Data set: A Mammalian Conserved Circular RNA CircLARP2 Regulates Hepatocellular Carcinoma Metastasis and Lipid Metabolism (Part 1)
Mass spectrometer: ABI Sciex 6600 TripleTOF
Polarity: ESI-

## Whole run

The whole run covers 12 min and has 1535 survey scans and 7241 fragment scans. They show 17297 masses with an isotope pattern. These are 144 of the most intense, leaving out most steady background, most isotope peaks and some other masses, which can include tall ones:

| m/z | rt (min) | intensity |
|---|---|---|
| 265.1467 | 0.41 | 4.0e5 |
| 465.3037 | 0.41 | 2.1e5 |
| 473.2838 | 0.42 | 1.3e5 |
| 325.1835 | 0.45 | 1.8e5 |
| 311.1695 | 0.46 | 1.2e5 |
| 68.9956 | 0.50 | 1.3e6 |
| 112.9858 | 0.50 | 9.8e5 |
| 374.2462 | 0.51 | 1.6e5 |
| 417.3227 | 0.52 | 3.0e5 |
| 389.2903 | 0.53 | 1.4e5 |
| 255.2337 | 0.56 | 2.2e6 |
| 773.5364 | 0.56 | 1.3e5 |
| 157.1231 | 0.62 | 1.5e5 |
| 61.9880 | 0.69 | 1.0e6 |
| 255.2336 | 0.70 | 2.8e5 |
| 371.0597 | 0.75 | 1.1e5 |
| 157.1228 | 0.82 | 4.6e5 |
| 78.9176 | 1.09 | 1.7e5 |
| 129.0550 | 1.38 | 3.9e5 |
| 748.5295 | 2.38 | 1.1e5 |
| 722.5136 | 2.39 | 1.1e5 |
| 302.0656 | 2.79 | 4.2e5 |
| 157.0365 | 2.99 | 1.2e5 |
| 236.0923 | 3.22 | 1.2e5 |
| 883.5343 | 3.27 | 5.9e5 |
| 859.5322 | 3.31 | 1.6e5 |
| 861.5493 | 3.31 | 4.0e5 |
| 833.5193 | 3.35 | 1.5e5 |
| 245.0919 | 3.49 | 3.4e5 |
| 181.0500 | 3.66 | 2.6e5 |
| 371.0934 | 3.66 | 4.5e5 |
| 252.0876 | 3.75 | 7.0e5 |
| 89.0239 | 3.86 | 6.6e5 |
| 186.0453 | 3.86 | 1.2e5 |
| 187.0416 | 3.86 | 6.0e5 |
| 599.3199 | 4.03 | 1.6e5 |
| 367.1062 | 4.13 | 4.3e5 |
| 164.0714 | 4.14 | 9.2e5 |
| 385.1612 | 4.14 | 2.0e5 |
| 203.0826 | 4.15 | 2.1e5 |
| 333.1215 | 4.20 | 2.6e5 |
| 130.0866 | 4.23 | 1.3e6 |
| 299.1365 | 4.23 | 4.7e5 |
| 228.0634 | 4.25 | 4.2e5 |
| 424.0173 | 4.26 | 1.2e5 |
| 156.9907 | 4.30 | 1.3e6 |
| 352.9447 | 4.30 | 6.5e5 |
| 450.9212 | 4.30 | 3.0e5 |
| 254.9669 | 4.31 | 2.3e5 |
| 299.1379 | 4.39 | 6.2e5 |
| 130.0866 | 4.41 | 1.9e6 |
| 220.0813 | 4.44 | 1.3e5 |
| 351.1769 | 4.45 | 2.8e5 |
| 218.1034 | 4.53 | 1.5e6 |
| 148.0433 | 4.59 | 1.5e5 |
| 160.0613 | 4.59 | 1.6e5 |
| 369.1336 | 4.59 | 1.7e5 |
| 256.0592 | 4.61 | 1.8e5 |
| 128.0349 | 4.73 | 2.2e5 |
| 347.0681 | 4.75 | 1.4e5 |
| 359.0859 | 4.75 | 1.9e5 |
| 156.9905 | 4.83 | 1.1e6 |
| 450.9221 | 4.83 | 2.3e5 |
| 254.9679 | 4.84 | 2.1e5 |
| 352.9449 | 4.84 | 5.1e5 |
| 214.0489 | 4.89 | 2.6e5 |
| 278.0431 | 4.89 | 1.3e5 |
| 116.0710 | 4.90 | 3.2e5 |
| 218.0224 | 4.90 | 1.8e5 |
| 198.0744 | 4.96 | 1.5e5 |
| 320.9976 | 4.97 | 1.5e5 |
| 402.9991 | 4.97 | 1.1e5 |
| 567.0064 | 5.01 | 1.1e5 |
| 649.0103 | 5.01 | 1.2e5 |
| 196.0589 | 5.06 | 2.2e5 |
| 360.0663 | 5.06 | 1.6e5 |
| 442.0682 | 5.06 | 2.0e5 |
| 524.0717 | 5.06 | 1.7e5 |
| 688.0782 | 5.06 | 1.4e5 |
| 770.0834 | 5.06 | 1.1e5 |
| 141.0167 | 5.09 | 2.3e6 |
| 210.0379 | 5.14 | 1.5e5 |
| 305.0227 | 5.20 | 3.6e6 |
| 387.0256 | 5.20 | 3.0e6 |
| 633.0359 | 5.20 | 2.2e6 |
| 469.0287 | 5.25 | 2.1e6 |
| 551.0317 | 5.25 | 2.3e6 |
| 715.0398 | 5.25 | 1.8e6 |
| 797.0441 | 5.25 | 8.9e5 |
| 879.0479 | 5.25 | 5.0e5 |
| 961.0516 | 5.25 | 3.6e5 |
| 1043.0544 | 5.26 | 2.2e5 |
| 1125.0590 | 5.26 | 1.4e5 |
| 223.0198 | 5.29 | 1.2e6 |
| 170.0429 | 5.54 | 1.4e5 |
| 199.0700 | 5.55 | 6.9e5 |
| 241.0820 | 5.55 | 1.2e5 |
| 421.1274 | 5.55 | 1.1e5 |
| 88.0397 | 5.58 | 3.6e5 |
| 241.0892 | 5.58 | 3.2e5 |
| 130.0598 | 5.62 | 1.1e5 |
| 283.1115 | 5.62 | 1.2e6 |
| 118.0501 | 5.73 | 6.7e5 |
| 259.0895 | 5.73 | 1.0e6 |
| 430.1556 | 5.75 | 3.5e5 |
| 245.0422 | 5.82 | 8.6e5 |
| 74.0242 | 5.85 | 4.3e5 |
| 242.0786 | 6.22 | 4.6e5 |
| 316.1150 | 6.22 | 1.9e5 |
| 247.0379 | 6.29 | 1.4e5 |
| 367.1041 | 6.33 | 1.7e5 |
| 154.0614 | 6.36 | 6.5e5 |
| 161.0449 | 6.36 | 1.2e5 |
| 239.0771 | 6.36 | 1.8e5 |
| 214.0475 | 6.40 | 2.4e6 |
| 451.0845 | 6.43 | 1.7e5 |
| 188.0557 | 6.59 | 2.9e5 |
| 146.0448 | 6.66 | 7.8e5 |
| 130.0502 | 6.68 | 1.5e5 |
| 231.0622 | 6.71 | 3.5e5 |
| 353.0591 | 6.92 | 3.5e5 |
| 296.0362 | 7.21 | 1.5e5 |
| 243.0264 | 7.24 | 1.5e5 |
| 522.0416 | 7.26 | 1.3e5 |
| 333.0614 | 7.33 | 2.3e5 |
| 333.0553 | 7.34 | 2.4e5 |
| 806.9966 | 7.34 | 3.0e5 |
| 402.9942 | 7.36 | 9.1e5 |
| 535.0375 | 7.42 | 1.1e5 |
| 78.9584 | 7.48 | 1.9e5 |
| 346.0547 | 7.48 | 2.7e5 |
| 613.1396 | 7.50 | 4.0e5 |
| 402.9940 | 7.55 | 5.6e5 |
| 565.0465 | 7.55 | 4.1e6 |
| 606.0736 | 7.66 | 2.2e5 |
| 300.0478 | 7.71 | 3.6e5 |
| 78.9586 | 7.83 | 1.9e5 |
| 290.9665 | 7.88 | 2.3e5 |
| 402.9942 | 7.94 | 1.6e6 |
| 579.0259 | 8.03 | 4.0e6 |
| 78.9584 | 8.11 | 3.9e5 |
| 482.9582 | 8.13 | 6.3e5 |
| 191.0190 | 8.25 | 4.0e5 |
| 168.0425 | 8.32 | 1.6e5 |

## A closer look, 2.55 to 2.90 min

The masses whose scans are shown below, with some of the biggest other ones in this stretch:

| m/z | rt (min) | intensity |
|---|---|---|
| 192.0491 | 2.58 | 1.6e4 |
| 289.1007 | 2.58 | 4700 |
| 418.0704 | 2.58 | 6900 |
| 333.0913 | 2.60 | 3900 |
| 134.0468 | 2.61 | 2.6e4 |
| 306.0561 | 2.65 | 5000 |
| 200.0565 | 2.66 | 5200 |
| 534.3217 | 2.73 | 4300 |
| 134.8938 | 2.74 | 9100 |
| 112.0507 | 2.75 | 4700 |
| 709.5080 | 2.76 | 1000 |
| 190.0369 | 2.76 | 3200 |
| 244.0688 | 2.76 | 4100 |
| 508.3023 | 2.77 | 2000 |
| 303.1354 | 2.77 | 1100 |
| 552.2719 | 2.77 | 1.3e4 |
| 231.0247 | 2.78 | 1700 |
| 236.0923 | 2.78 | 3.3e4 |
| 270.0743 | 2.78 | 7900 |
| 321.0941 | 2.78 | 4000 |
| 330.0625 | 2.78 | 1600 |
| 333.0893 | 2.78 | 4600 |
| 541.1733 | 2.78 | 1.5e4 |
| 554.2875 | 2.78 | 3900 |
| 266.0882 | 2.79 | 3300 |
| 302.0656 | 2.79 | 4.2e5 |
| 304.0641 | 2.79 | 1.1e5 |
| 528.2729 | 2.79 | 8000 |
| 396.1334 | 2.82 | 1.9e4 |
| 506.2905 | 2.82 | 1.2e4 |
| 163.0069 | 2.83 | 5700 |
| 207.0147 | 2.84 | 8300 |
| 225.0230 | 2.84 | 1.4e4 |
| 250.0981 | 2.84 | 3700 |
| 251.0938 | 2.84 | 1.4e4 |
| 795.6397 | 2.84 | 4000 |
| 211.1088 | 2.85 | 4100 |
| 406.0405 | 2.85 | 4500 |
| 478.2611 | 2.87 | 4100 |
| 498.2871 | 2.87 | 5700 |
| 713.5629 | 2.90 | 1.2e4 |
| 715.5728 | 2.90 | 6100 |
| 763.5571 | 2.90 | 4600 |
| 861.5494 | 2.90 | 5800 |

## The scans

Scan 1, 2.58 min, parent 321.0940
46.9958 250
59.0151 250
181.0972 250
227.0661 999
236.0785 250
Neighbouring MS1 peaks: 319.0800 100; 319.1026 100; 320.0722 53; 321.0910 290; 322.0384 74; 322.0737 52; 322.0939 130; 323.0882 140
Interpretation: Ion formula C12H21N2O4S2-; adduct and structure open. Confidence 0.97. Likely class: Carboxylic acids and derivatives. A better scan would help confirm this.
Peaks: 46.9958 CH3S-; 59.0151 C2H3O2-; 181.0972 C9H13N2O2- (C3H8O2S2 lost); 227.0661 C10H15N2S2- (C2H6O4 lost); 236.0785 C9H18NO2S2- (C3H3NO2 lost)

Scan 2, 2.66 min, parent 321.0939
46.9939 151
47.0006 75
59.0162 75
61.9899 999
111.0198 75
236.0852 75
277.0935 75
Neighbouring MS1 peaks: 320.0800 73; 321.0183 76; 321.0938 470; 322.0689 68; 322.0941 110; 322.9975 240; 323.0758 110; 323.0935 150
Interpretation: Ion formula C12H21N2O4S2-; adduct and structure open. A better scan would help confirm this. Much of the strong signal is not assigned to this ion.

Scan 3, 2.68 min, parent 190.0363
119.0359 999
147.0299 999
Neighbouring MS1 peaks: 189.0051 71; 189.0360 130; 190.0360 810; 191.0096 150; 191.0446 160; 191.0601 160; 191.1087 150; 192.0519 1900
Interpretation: C7H4N5O2-; most likely C7H5N5O2 as [M-H]-. No structure assigned. Confidence 0.96.
Peaks: 119.0359 C5H3N4- (C2HNO2 lost)
Chance of each structure for C7H5N5O2 [M-H]-: 2-amino-4-oxo-1H-pteridine-6-carbaldehyde, Nc1nc(=O)c2nc(C=O)cnc2[nH]1 22%; none of these 78%

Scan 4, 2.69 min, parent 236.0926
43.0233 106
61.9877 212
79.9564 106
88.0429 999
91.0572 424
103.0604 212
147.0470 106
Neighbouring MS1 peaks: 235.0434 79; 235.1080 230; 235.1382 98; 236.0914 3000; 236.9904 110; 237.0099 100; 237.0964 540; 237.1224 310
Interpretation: Ion formula C12H14NO4-; adduct and structure open. A better scan would help confirm this. Much of the strong signal is not assigned to this ion.

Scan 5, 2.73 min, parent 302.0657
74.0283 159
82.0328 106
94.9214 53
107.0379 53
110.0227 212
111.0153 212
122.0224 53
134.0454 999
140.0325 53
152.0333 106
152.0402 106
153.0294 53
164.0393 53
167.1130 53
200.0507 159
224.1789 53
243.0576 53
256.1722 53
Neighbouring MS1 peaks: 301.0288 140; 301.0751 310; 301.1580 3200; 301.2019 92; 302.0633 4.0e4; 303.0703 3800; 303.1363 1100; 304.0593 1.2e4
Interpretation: Likely Adenosine, Nc1ncnc2c1ncn2C1OC(CO)C(O)C1O or a close isomer (C10H13N5O4, [M+Cl]-). This ion alone may not settle the call. Confidence 0.74.
Peaks: 107.0379 C3H8ClN2- (C7H5N3O4 lost); 134.0454 C4H8NO4- (C6H5ClN4 lost); 153.0294 C6H5N2O3- (C4H8ClN3O lost)

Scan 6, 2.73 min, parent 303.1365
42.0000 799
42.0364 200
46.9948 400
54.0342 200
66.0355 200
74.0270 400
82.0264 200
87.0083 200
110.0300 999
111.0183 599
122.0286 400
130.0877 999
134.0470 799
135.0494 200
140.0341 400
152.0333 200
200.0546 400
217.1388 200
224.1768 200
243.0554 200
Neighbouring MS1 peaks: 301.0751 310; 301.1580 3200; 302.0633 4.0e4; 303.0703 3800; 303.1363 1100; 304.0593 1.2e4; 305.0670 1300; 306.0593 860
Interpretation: Low-mass fragments fit 87.0083 C3H3O3-, 66.0355 C4H4N-, 54.0342 C3H4N-. The spectrum may be mixed.

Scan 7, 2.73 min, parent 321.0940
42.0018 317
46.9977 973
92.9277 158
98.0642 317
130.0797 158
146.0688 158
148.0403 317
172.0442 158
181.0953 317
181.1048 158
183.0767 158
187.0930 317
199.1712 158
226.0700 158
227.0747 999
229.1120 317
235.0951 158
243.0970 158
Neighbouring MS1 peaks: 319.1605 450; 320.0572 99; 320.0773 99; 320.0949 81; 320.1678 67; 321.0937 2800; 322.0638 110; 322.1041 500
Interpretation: [M-H]- of C12H22N2O4S2; a weak lead is CSCCC(NC(=O)C(CCSC)NC(C)=O)C(=O)O or something close to it. Confidence 0.66.
Peaks: 148.0403 C8H6NO2-; 172.0442 C7H10NO2S- (C5H11NO2S lost); 181.1048 C11H17S- (CH4N2O4S lost); 183.0767 C8H11N2O3- (C4H10OS2 lost); 227.0747 C11H15O3S- (CH6N2OS lost); 235.0951 C9H19N2OS2- (C3H2O3 lost)

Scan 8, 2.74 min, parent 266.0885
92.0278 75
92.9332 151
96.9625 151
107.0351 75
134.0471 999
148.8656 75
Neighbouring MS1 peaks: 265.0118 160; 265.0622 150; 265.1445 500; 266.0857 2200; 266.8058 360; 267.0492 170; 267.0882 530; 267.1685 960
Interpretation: Appears at about the same time as scan 5, and together they fit one molecule, C10H13N5O4, as [M+Cl]- there and [M-H]- here. [M-H]- of C10H13N5O4; best candidate, uncertain: Adenosine, Nc1ncnc2c1ncn2C1OC(CO)C(O)C1O. Confidence 0.51.
Peaks: 134.0471 C5H4N5- (C5H8O4 lost)
Chance of each structure for C10H13N5O4 [M-H]-: Adenosine, Nc1ncnc2c1ncn2C1OC(CO)C(O)C1O 51%; 4-(6-aminopurin-9-yl)-2-(hydroxymethyl)oxolane-3,4-diol, Nc1ncnc2c1ncn2C1(O)COC(CO)C1O 4%; none of these 45%

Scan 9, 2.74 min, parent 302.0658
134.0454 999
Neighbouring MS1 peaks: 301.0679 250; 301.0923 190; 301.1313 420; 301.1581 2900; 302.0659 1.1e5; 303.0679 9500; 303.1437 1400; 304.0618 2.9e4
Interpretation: Likely Adenosine, Nc1ncnc2c1ncn2C1OC(CO)C(O)C1O (C10H13N5O4, [M+Cl]-). Confidence 0.82.
Peaks: 134.0454 C4H8NO4- (C6H5ClN4 lost)
Chance of each structure for C10H13N5O4 [M+Cl]-: Adenosine, Nc1ncnc2c1ncn2C1OC(CO)C(O)C1O 82%; none of these 18%

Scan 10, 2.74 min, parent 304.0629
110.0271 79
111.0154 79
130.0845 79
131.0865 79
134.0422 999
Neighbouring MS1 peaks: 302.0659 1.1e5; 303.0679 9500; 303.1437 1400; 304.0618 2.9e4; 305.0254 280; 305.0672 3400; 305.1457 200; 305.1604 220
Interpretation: Ion formula C10H13ClN5O4-; adduct and structure open. What was isolated is the M+2 isotope of that ion.

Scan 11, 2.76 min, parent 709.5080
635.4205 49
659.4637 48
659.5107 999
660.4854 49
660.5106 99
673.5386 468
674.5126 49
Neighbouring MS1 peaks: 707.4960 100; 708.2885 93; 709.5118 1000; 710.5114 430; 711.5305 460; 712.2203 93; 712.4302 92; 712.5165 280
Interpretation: Ion formula probably C37H75ClN2O6P-. This ion alone may not settle the call. Confidence 0.61.
Peaks: 635.4205 C34H65ClO6P- (C3H10N2 lost); 659.4637 C36H69ClN2O4P-

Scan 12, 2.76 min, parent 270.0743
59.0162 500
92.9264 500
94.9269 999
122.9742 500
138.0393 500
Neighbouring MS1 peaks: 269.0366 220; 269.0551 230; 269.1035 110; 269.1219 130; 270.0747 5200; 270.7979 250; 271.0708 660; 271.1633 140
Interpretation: Ion formula probably C9H17ClNO6-. This ion alone may not settle the call. Much of the strong signal is not assigned to this ion.

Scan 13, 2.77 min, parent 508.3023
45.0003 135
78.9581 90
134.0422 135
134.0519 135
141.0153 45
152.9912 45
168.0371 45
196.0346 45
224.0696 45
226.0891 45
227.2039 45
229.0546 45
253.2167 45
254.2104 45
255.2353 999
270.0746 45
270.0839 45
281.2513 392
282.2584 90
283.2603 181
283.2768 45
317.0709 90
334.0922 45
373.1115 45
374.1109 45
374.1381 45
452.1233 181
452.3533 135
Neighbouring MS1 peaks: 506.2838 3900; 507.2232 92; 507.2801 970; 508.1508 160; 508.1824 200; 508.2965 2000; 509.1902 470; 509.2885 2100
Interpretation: Ion formula probably C24H47NO8P-.

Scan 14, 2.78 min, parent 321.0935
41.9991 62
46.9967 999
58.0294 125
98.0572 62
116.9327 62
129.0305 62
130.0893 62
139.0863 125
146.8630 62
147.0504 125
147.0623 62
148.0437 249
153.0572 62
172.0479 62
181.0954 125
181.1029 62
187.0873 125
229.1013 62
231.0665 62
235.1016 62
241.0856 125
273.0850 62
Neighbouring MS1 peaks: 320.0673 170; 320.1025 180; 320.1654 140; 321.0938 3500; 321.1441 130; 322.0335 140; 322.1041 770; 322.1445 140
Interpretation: Likely CSCCC(NC(=O)C(CCSC)NC(C)=O)C(=O)O or a close isomer (C12H22N2O4S2, [M-H]-). Confidence 0.71. Likely class: Carboxylic acids and derivatives.
Peaks: 41.9991 CNO-; 46.9967 CH3S-; 58.0294 C2H4NO-; 129.0305 C4H5N2O3- (C8H16OS2 lost); 139.0863 C7H11N2O- (C5H10O3S2 lost); 148.0437 C5H10NO2S- (C7H11NO2S lost); 187.0873 C11H11N2O-; 229.1013 C10H17N2O2S- (C2H4O2S lost); 235.1016 C10H19O4S- (C2H2N2S lost)

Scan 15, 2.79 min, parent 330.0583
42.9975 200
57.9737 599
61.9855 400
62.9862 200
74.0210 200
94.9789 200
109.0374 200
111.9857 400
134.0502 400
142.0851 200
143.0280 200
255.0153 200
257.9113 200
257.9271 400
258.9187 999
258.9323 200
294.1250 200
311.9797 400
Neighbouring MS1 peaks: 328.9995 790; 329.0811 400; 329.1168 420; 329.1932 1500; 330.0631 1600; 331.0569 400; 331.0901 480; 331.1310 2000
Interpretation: Likely inorganic or metal-containing ion. Confidence 0.65.

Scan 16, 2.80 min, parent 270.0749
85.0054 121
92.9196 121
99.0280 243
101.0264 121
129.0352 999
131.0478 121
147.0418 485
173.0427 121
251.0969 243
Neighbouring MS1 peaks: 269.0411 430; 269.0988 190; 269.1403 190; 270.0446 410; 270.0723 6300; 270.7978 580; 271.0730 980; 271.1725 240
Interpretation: Ion formula probably C9H17ClNO6-. This ion alone may not settle the call.

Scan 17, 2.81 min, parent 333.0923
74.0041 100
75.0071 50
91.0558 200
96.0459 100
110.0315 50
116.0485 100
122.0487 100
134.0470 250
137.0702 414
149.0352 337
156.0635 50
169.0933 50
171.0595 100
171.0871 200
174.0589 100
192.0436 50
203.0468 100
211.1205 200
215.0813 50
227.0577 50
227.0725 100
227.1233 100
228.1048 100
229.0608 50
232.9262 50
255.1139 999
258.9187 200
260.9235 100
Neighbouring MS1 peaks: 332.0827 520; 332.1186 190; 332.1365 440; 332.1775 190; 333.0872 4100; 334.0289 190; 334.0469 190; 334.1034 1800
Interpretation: C16H17N2O4S-; most likely C16H18N2O4S as [M-H]-. No structure assigned. A better scan would help confirm this. Confidence 0.82.
Peaks: 91.0558 C7H7-; 96.0459 C5H6NO-; 134.0470 C4H8NO4- (C12H9NS lost); 149.0352 C7H5N2O2- (C9H12O2S lost); 171.0595 C7H11N2OS- (C9H6O3 lost); 174.0589 C7H12NO2S- (C9H5NO2 lost); 203.0468 C10H7N2O3- (C6H10OS lost); 215.0813 C12H11N2O2- (C4H6O2S lost); 227.0725 C14H11O3- (C2H6N2OS lost); 229.0608 C12H9N2O3- (C4H8OS lost); 255.1139 C15H15N2O2- (CH2O2S lost)
Chance of each structure for C16H18N2O4S [M-H]-: Penicillin G, CC1(C)SC2C(NC(=O)Cc3ccccc3)C(=O)N2C1C(=O)O 14%; benzylpenillic acid, CC1(C)SC2C(C(=O)O)N=C(Cc3ccccc3)N2C1C(=O)O 11%; benzylpenicillenic acid, CC(C)(S)C(NC=C1N=C(Cc2ccccc2)OC1=O)C(=O)O 8%; none of these 67%

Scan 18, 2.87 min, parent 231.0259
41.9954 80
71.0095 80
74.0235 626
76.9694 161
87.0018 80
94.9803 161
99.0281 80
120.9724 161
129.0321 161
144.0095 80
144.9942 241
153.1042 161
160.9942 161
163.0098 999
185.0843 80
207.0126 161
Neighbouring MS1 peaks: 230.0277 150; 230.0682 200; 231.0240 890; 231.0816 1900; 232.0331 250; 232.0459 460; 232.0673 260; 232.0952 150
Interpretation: Low-mass fragments fit 74.0235 C2H4NO2-. Possible markers: 74.0235 (glycinate). The spectrum may be mixed.

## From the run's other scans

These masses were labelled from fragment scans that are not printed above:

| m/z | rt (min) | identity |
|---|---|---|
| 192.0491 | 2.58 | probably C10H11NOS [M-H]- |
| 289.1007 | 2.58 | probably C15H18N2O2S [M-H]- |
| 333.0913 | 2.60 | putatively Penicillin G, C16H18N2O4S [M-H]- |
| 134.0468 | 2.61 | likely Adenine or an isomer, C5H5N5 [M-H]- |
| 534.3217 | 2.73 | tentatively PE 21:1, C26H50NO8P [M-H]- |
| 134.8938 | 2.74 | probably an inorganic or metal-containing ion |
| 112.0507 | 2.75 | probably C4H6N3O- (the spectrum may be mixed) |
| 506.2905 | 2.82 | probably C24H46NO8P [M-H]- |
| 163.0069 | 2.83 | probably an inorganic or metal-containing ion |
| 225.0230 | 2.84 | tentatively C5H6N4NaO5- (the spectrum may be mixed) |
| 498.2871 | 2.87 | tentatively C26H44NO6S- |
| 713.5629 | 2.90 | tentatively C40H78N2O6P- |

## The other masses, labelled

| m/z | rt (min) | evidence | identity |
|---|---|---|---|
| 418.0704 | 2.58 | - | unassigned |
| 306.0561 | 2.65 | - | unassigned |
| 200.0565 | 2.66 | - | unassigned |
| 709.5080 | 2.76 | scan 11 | tentatively C37H75ClN2O6P- |
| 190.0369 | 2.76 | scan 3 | probably C7H5N5O2 [M-H]- |
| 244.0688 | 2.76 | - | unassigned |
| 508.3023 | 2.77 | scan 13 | tentatively C24H47NO8P- |
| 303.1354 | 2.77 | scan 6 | unassigned |
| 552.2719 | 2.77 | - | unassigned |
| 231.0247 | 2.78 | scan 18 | unassigned |
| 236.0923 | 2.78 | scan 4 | probably C12H14NO4- (the spectrum may be mixed) |
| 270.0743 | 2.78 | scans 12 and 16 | tentatively C9H17ClNO6- (the spectrum may be mixed) |
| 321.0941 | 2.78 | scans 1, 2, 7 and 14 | likely CSCCC(NC(=O)C(CCSC)NC(C)=O)C(=O)O or an isomer, C12H22N2O4S2 [M-H]- |
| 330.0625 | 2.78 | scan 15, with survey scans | probably an isotope peak of 328.0673 |
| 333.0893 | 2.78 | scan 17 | probably C16H18N2O4S [M-H]- |
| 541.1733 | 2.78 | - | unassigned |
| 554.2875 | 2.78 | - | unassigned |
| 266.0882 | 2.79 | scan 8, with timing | probably [M-H]- of the molecule that gives 302.0656 (likely Adenosine or an isomer) |
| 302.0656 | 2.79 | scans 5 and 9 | likely Adenosine or an isomer, C10H13N5O4 [M+Cl]- |
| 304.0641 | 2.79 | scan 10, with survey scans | probably an isotope peak of 302.0656 |
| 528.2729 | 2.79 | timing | probably [M+Na-2H]- of the molecule that gives 506.2905 (C24H46NO8P) |
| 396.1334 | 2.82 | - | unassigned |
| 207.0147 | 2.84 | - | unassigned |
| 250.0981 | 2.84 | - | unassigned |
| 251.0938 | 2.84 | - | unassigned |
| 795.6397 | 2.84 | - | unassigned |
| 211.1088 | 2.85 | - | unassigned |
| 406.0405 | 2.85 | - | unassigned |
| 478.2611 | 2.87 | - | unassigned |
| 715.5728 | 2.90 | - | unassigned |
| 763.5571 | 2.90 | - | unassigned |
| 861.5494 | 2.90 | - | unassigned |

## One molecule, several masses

- At 2.79 min, 2 masses probably come from one molecule, likely Adenosine or an isomer (C10H13N5O4): 302.0656 [M+Cl]- and 266.0882 [M-H]-.
- At 2.82 min, 2 masses probably come from one molecule, C24H46NO8P: 506.2905 [M-H]- and 528.2729 [M+Na-2H]-.